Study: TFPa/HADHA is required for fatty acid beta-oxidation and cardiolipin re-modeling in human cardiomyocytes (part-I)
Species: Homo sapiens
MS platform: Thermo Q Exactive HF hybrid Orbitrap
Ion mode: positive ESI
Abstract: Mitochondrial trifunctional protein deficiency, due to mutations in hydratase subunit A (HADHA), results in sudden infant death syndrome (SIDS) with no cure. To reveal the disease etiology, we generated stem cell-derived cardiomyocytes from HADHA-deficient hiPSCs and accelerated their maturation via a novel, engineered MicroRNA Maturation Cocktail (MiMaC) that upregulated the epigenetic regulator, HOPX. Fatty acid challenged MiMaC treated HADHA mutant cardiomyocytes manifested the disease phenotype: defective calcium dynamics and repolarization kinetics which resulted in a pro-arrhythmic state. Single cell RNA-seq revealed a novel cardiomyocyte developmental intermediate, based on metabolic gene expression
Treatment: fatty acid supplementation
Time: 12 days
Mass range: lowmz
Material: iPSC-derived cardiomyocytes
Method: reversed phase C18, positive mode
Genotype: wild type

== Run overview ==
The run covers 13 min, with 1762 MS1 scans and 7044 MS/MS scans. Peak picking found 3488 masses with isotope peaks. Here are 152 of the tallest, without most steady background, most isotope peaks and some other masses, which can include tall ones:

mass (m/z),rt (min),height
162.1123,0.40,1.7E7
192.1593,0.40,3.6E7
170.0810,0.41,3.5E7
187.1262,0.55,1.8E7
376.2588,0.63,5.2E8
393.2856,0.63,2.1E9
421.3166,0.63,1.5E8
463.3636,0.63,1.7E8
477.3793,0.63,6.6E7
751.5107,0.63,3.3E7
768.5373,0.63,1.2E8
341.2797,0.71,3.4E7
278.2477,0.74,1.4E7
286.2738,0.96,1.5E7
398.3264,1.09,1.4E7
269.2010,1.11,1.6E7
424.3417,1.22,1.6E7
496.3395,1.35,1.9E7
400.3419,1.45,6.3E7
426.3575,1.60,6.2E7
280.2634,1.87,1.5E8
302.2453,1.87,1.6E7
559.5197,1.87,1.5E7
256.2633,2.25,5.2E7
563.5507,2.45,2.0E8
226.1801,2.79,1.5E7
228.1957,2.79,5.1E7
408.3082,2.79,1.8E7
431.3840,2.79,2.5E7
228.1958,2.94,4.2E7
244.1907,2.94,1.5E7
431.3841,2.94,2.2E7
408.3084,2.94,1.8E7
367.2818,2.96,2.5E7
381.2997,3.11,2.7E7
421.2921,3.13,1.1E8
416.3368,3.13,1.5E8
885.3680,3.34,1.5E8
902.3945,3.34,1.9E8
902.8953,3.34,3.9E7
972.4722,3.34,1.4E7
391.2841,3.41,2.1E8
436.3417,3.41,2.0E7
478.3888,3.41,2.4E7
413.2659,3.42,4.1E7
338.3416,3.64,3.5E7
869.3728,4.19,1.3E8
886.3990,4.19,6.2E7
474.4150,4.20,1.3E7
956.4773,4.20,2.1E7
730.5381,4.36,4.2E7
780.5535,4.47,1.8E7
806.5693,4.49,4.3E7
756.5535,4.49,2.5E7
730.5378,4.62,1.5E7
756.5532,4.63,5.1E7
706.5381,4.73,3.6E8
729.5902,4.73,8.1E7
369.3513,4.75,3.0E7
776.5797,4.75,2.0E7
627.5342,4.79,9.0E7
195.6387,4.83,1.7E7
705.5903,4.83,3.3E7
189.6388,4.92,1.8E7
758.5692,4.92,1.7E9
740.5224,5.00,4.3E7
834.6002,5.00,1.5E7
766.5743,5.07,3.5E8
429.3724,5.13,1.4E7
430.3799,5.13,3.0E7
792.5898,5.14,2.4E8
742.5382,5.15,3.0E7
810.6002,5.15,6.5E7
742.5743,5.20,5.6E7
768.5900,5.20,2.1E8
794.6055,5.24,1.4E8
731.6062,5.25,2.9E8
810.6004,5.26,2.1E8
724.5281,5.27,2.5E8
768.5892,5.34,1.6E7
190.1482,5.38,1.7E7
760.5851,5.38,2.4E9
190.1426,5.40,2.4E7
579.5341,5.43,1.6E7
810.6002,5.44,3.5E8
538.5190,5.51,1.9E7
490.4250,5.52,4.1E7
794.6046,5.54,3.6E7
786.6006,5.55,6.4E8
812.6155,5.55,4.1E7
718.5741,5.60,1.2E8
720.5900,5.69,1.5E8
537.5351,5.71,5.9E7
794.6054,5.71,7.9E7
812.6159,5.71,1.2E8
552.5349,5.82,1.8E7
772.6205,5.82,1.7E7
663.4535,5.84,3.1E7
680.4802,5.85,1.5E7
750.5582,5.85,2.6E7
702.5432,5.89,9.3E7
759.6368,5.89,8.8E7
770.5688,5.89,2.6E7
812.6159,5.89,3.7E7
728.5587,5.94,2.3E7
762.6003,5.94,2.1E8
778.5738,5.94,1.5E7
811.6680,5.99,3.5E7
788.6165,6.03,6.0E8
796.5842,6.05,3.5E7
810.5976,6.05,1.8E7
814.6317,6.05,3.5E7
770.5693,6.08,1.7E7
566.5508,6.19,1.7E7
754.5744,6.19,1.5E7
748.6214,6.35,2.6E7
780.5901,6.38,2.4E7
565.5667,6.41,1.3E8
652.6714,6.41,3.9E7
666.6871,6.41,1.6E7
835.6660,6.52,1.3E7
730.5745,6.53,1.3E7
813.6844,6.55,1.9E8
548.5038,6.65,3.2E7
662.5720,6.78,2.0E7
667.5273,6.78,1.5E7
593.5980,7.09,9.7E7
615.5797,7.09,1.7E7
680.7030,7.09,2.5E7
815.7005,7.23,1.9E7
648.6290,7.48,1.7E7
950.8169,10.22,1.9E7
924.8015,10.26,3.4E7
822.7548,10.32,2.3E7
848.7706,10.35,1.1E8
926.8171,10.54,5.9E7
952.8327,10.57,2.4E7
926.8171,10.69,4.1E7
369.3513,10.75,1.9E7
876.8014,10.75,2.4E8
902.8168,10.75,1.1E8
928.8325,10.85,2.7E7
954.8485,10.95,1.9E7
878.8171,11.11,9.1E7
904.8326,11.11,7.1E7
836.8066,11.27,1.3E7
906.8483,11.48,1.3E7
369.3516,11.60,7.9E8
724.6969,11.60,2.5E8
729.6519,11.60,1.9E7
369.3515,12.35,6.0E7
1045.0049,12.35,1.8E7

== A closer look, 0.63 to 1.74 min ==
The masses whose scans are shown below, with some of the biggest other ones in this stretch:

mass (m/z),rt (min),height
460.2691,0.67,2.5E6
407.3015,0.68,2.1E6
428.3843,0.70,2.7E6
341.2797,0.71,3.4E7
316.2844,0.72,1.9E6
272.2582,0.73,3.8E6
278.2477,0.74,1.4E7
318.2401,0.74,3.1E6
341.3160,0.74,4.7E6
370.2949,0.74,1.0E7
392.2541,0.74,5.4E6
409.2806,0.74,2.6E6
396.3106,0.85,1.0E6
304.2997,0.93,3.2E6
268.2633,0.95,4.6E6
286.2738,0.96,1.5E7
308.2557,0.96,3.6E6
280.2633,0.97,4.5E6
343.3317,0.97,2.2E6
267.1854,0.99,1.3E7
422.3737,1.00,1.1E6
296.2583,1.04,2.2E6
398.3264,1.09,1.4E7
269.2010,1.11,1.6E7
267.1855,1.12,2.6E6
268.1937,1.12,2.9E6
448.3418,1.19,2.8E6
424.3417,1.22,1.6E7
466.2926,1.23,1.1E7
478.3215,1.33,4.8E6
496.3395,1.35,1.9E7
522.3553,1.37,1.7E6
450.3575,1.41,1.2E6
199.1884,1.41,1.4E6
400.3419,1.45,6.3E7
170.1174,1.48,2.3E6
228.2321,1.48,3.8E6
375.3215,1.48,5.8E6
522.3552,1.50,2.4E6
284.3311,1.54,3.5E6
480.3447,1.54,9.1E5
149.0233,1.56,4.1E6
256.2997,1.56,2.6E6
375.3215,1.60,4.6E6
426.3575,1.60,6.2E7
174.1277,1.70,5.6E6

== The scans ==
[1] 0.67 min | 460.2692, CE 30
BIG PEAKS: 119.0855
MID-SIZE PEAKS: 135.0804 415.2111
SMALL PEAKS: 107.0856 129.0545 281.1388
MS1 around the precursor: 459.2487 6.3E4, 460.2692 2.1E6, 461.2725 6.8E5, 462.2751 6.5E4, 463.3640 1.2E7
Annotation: Formula only (level 4): ion C26H38NO6+; adduct uncertain.
Fragment ions: 415.2111 = C24H31O6+ (C2H7N lost) | 281.1388 = C15H21O5+ | 135.0804 = C9H11O+ | 119.0855 = C9H11+

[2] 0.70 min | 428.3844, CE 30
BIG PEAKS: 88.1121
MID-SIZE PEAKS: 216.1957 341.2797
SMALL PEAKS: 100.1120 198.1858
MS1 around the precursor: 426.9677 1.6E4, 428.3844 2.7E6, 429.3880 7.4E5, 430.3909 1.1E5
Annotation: Formula C24H49N3O3 ([M+H]+), rings plus double bonds: 2. No structure assigned.
Fragment ions: 341.2797 = C19H37N2O3+ (C5H13N lost) | 216.1957 = C12H26NO2+ | 88.1121 = C5H14N+

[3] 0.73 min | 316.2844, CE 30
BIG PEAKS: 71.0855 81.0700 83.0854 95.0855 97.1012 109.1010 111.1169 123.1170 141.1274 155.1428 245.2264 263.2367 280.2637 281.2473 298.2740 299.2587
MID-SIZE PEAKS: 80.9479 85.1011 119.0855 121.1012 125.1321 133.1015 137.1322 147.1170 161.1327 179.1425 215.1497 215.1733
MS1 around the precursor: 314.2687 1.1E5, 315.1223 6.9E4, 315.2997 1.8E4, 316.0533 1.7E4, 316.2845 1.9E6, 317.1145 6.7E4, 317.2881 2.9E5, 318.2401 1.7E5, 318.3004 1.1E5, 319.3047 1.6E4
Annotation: The ion is C18H38NO3+.
Fragment ions: 299.2587 = C18H35O3+ (NH3 lost) | 298.2740 = C18H36NO2+ (H2O lost) | 281.2473 = C18H33O2+ (H2O + NH3 lost) | 280.2637 = C18H34NO+ (2 H2O lost) | 263.2367 = C18H31O+ (2 H2O + NH3 lost) | 245.2264 = C18H29+ | 161.1327 = C12H17+ | 155.1428 = C10H19O+ | 147.1170 = C11H15+ | 141.1274 = C9H17O+ | 137.1322 = C10H17+ | 133.1015 = C10H13+ | 125.1321 = C9H17+ | 123.1170 = C9H15+ | 121.1012 = C9H13+ | 119.0855 = C9H11+ | 111.1169 = C8H15+ | 109.1010 = C8H13+ | 97.1012 = C7H13+ | 95.0855 = C7H11+ | 85.1011 = C6H13+ | 83.0854 = C6H11+ | 81.0700 = C6H9+ | 71.0855 = C5H11+

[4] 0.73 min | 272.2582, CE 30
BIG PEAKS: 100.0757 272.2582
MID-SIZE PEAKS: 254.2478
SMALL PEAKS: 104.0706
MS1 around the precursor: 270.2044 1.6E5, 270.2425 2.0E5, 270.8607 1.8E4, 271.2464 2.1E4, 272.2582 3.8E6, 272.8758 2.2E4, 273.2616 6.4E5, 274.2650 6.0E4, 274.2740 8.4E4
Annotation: C16H34NO2+; most likely C16H33NO2 as [M+H]+. No structure assigned.
Chance of each structure for C16H33NO2 [M+H]+: 0.23 4-dodecyl-4-oxidomorpholin-4-ium, CCCCCCCCCCCC[N+]1([O-])CCOCC1 | 0.77 not listed
Fragment ions: 272.2582 = C16H34NO2+ precursor | 254.2478 = C16H32NO+ (H2O lost) | 104.0706 = C4H10NO2+ | 100.0757 = C5H10NO+

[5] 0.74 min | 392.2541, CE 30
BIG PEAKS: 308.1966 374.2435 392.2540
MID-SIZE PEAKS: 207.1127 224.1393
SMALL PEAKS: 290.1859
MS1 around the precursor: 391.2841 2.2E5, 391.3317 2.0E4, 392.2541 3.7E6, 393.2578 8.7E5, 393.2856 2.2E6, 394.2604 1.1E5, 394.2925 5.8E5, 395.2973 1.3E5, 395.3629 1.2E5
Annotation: The ion is C21H34N3O4+. Class: Benzene and substituted derivatives.
Fragment ions: 392.2540 = C21H34N3O4+ precursor | 374.2435 = C21H32N3O3+ (H2O lost) | 308.1966 = C16H26N3O3+ (C5H8O lost) | 224.1393 = C11H18N3O2+ | 207.1127 = C11H15N2O2+

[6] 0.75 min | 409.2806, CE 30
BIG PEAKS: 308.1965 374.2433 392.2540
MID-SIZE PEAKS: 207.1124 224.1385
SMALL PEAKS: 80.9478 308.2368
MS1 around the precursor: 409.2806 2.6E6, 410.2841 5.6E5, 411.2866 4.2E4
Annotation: Best ion formula, uncertain: C21H37N4O4+.
Fragment ions: 392.2540 = C21H34N3O4+ (NH3 lost) | 374.2433 = C21H32N3O3+ (H2O + NH3 lost) | 308.1965 = C16H26N3O3+ | 224.1385 = C11H18N3O2+ | 207.1124 = C11H15N2O2+

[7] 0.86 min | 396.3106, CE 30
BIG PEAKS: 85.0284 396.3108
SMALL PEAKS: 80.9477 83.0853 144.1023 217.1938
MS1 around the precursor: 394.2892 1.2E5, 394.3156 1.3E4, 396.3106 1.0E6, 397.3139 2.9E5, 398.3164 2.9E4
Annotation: The ion is C23H42NO4+. Class: Fatty Acyls.
Fragment ions: 396.3108 = C23H42NO4+ precursor | 85.0284 = C4H5O2+

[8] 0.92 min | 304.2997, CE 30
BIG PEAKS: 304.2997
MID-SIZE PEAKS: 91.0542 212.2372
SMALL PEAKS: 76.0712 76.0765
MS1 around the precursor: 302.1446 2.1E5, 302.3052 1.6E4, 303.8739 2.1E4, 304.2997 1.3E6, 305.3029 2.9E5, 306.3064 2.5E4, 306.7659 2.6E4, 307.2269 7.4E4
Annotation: The ion is C21H38N+.
Fragment ions: 304.2997 = C21H38N+ precursor | 212.2372 = C14H30N+ (C7H8 lost) | 91.0542 = C7H7+

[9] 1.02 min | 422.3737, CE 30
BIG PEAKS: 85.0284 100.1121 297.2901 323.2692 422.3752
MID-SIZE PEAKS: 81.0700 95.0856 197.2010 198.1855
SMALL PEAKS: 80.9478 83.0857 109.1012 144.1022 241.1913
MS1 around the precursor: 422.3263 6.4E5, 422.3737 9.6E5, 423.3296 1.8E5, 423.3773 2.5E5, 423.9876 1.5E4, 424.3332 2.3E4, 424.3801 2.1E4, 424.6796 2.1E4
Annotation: C25H48N3O2+; most likely C25H47N3O2 as [M+H]+. No structure assigned.
Chance of each structure for C25H47N3O2 [M+H]+: 0.23 O=C(CCCCCCCCCCCNC(=O)NC1CCCCC1)NC1CCCCC1 (in silico) | 0.77 not listed
Fragment ions: 422.3752 = C25H48N3O2+ precursor | 323.2692 = C19H35N2O2+ (C6H13N lost) | 297.2901 = C18H37N2O+ | 198.1855 = C12H24NO+ | 197.2010 = C12H25N2+ | 100.1121 = C6H14N+ | 95.0856 = C7H11+ | 85.0284 = C4H5O2+ | 81.0700 = C6H9+

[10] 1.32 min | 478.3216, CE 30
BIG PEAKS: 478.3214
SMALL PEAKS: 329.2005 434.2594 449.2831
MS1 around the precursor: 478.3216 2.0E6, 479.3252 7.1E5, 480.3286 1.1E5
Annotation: C33H40N3+; most likely C33H39N3 as [M+H]+. No structure assigned.
Chance of each structure: 0.46 CCN=C1C=CC(=C(c2ccc(N(CC)CC)cc2)c2ccc(N(CC)CC)cc2)c2ccccc21 as [M+H]+ | 0.15 cascade blue, CCNc1cc(C(=C2C=CC(=[N+](CC)CC)C=C2)c2ccc(N(CC)CC)cc2)cc2ccccc12 as [M]+ | 0.05 CCN(CC)c1ccc(C(c2ccc(N(CC)CC)cc2)c2ccc(N3CC3)c3ccccc23)cc1 as [M+H]+ | 0.34 not listed
Fragment ions: 478.3214 = C33H40N3+ precursor | 449.2831 = C31H35N3+• | 434.2594 = C30H32N3+ (C3H8 lost) | 329.2005 = C23H25N2+

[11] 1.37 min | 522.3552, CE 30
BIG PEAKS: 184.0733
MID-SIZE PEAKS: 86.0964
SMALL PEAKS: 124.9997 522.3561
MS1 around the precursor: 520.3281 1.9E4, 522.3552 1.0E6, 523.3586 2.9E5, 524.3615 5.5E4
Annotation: The ion is C26H53NO7P+.
Fragment ions: 522.3561 = C26H53NO7P+ precursor | 184.0733 = C5H15NO4P+ | 86.0964 = C5H12N+

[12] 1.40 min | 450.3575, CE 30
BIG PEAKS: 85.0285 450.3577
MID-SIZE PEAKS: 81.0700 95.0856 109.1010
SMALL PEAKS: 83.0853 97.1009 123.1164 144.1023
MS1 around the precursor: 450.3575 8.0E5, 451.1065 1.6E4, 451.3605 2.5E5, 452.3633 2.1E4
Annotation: The ion is C27H48NO4+. Class: Fatty Acyls.
Fragment ions: 450.3577 = C27H48NO4+ precursor | 144.1023 = C7H14NO2+ | 123.1164 = C9H15+ | 109.1010 = C8H13+ | 95.0856 = C7H11+ | 85.0285 = C4H5O2+ | 81.0700 = C6H9+

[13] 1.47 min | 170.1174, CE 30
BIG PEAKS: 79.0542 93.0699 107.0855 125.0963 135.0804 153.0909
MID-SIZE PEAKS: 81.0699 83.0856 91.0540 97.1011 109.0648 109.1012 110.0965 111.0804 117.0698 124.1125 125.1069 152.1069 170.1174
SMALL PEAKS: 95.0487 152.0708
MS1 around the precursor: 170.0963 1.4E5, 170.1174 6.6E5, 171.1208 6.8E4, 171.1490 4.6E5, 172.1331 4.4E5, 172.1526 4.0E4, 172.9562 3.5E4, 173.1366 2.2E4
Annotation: The ion is C9H16NO2+.
Fragment ions: 170.1174 = C9H16NO2+ precursor | 153.0909 = C9H13O2+ (NH3 lost) | 152.1069 = C9H14NO+ (H2O lost) | 135.0804 = C9H11O+ (H2O + NH3 lost) | 125.0963 = C8H13O+ (CH3NO lost) | 124.1125 = C8H14N+ (CH2O2 lost) | 117.0698 = C9H9+ (2 H2O + NH3 lost) | 111.0804 = C7H11O+ (C2H5NO lost) | 110.0965 = C7H12N+ (C2H4O2 lost) | 109.1012 = C8H13+ (CH3NO2 lost) | 109.0648 = C7H9O+ (C2H7NO lost) | 107.0855 = C8H11+ (CH5NO2 lost) | 97.1011 = C7H13+ (C2H3NO2 lost) | 95.0487 = C6H7O+ (C3H9NO lost) | 93.0699 = C7H9+ (C2H7NO2 lost) | 91.0540 = C7H7+ | 83.0856 = C6H11+ (C3H5NO2 lost) | 81.0699 = C6H9+ (C3H7NO2 lost) | 79.0542 = C6H7+ (C3H9NO2 lost)

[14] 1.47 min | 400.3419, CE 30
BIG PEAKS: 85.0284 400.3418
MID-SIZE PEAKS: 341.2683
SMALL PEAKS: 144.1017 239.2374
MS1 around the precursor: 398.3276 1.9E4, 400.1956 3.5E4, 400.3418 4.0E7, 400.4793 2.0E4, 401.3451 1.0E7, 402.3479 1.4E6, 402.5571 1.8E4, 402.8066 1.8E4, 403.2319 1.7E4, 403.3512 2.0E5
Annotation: The ion is C23H46NO4+.
Fragment ions: 400.3418 = C23H46NO4+ precursor | 341.2683 = C20H37O4+ (C3H9N lost) | 85.0284 = C4H5O2+

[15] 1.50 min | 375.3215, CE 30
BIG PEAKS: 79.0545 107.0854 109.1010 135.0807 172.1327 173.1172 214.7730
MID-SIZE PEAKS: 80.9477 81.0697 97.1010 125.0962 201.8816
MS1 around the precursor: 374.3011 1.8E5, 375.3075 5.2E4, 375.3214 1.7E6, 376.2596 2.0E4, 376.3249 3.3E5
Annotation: Low-mass fragments fit 173.1172 C9H17O3+, 172.1327 C9H18NO2+, 135.0807 C9H11O+, 125.0962 C8H13O+, 109.1010 C8H13+, 107.0854 C8H11+, 97.1010 C7H13+, 81.0697 C6H9+, 79.0545 C6H7+. Formula: undetermined. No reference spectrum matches.

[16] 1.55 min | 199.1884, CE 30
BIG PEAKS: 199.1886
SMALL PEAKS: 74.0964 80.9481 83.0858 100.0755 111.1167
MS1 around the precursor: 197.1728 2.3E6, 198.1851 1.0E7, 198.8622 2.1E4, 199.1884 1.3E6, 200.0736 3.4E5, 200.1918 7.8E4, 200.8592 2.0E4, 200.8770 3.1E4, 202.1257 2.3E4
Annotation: Low-mass fragments fit 74.0964 C4H12N+. Formula: undetermined. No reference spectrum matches.

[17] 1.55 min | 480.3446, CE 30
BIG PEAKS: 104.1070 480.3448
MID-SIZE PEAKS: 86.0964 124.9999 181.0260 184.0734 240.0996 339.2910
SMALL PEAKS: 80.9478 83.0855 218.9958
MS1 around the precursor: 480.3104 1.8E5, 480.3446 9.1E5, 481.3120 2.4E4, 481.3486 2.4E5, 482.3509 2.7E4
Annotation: C24H51NO6P+; most likely C24H50NO6P as [M+H]+. No structure assigned.
Fragment ions: 480.3448 = C24H51NO6P+ precursor | 240.0996 = C8H19NO5P+ | 184.0734 = C5H15NO4P+ | 181.0260 = C5H10O5P+ | 124.9999 = C2H6O4P+ | 104.1070 = C5H14NO+ | 86.0964 = C5H12N+

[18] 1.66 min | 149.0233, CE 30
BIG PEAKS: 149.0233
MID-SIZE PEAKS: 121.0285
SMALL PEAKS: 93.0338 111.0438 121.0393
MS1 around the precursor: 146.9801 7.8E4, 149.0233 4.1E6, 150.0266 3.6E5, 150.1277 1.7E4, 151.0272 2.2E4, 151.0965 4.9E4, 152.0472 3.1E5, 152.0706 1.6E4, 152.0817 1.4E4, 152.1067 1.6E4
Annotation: The ion is C8H5O3+.
Fragment ions: 149.0233 = C8H5O3+ precursor | 121.0285 = C7H5O2+ (CO lost) | 93.0338 = C6H5O+ (C2O2 lost)

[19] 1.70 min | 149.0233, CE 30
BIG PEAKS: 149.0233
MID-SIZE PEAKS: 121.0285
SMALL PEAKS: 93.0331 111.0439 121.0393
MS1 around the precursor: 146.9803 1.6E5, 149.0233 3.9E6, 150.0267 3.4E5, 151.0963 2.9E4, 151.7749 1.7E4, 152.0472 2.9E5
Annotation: The ion is C8H5O3+.
Fragment ions: 149.0233 = C8H5O3+ precursor | 121.0285 = C7H5O2+ (CO lost) | 93.0331 = C6H5O+ (C2O2 lost)

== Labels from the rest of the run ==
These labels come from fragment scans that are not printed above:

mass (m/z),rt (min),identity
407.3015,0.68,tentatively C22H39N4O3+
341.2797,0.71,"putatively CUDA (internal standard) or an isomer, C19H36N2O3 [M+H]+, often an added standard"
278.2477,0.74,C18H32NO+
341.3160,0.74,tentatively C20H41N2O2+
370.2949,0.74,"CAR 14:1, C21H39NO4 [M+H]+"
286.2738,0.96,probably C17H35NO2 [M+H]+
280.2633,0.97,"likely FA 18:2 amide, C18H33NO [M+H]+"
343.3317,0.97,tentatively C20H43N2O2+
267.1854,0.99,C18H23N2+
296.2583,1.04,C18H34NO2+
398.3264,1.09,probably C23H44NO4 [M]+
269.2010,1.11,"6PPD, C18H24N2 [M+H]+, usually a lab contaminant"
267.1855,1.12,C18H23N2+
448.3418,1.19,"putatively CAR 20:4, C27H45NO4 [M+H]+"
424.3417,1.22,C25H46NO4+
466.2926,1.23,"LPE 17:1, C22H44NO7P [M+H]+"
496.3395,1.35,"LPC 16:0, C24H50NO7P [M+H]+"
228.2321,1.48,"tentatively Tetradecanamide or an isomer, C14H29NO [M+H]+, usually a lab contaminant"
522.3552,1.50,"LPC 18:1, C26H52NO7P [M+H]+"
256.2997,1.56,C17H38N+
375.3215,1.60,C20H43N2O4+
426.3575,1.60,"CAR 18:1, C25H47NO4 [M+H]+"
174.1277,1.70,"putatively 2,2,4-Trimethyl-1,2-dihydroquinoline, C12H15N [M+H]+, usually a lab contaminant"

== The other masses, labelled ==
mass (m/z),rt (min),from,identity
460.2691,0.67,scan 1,C26H38NO6+
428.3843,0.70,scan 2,probably C24H49N3O3 [M+H]+
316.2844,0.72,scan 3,C18H38NO3+
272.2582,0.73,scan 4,probably C16H33NO2 [M+H]+
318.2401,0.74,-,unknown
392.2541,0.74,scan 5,C21H34N3O4+
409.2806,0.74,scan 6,tentatively C21H37N4O4+
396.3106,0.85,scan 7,C23H42NO4+
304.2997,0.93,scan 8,C21H38N+
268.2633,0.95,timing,probably [M+H-H2O]+ of the molecule that gives 286.2738 (C17H35NO2)
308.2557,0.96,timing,probably [M+Na]+ of the molecule that gives 286.2738 (C17H35NO2)
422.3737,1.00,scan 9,probably C25H47N3O2 [M+H]+
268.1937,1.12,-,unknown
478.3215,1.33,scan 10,probably C33H39N3 [M+H]+
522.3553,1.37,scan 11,C26H53NO7P+
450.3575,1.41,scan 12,C27H48NO4+
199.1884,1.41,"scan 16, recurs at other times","unknown (perhaps background, or a peak's tail)"
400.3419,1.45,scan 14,C23H46NO4+
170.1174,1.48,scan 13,C9H16NO2+
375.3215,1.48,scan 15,unknown
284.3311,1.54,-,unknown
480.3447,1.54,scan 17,probably C24H50NO6P [M+H]+
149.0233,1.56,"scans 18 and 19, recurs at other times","C8H5O3+ (perhaps background, or a peak's tail)"

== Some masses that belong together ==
- At 0.96 min, 3 masses probably come from one molecule, C17H35NO2: 286.2738 [M+H]+, 308.2557 [M+Na]+ and 268.2633 [M+H-H2O]+.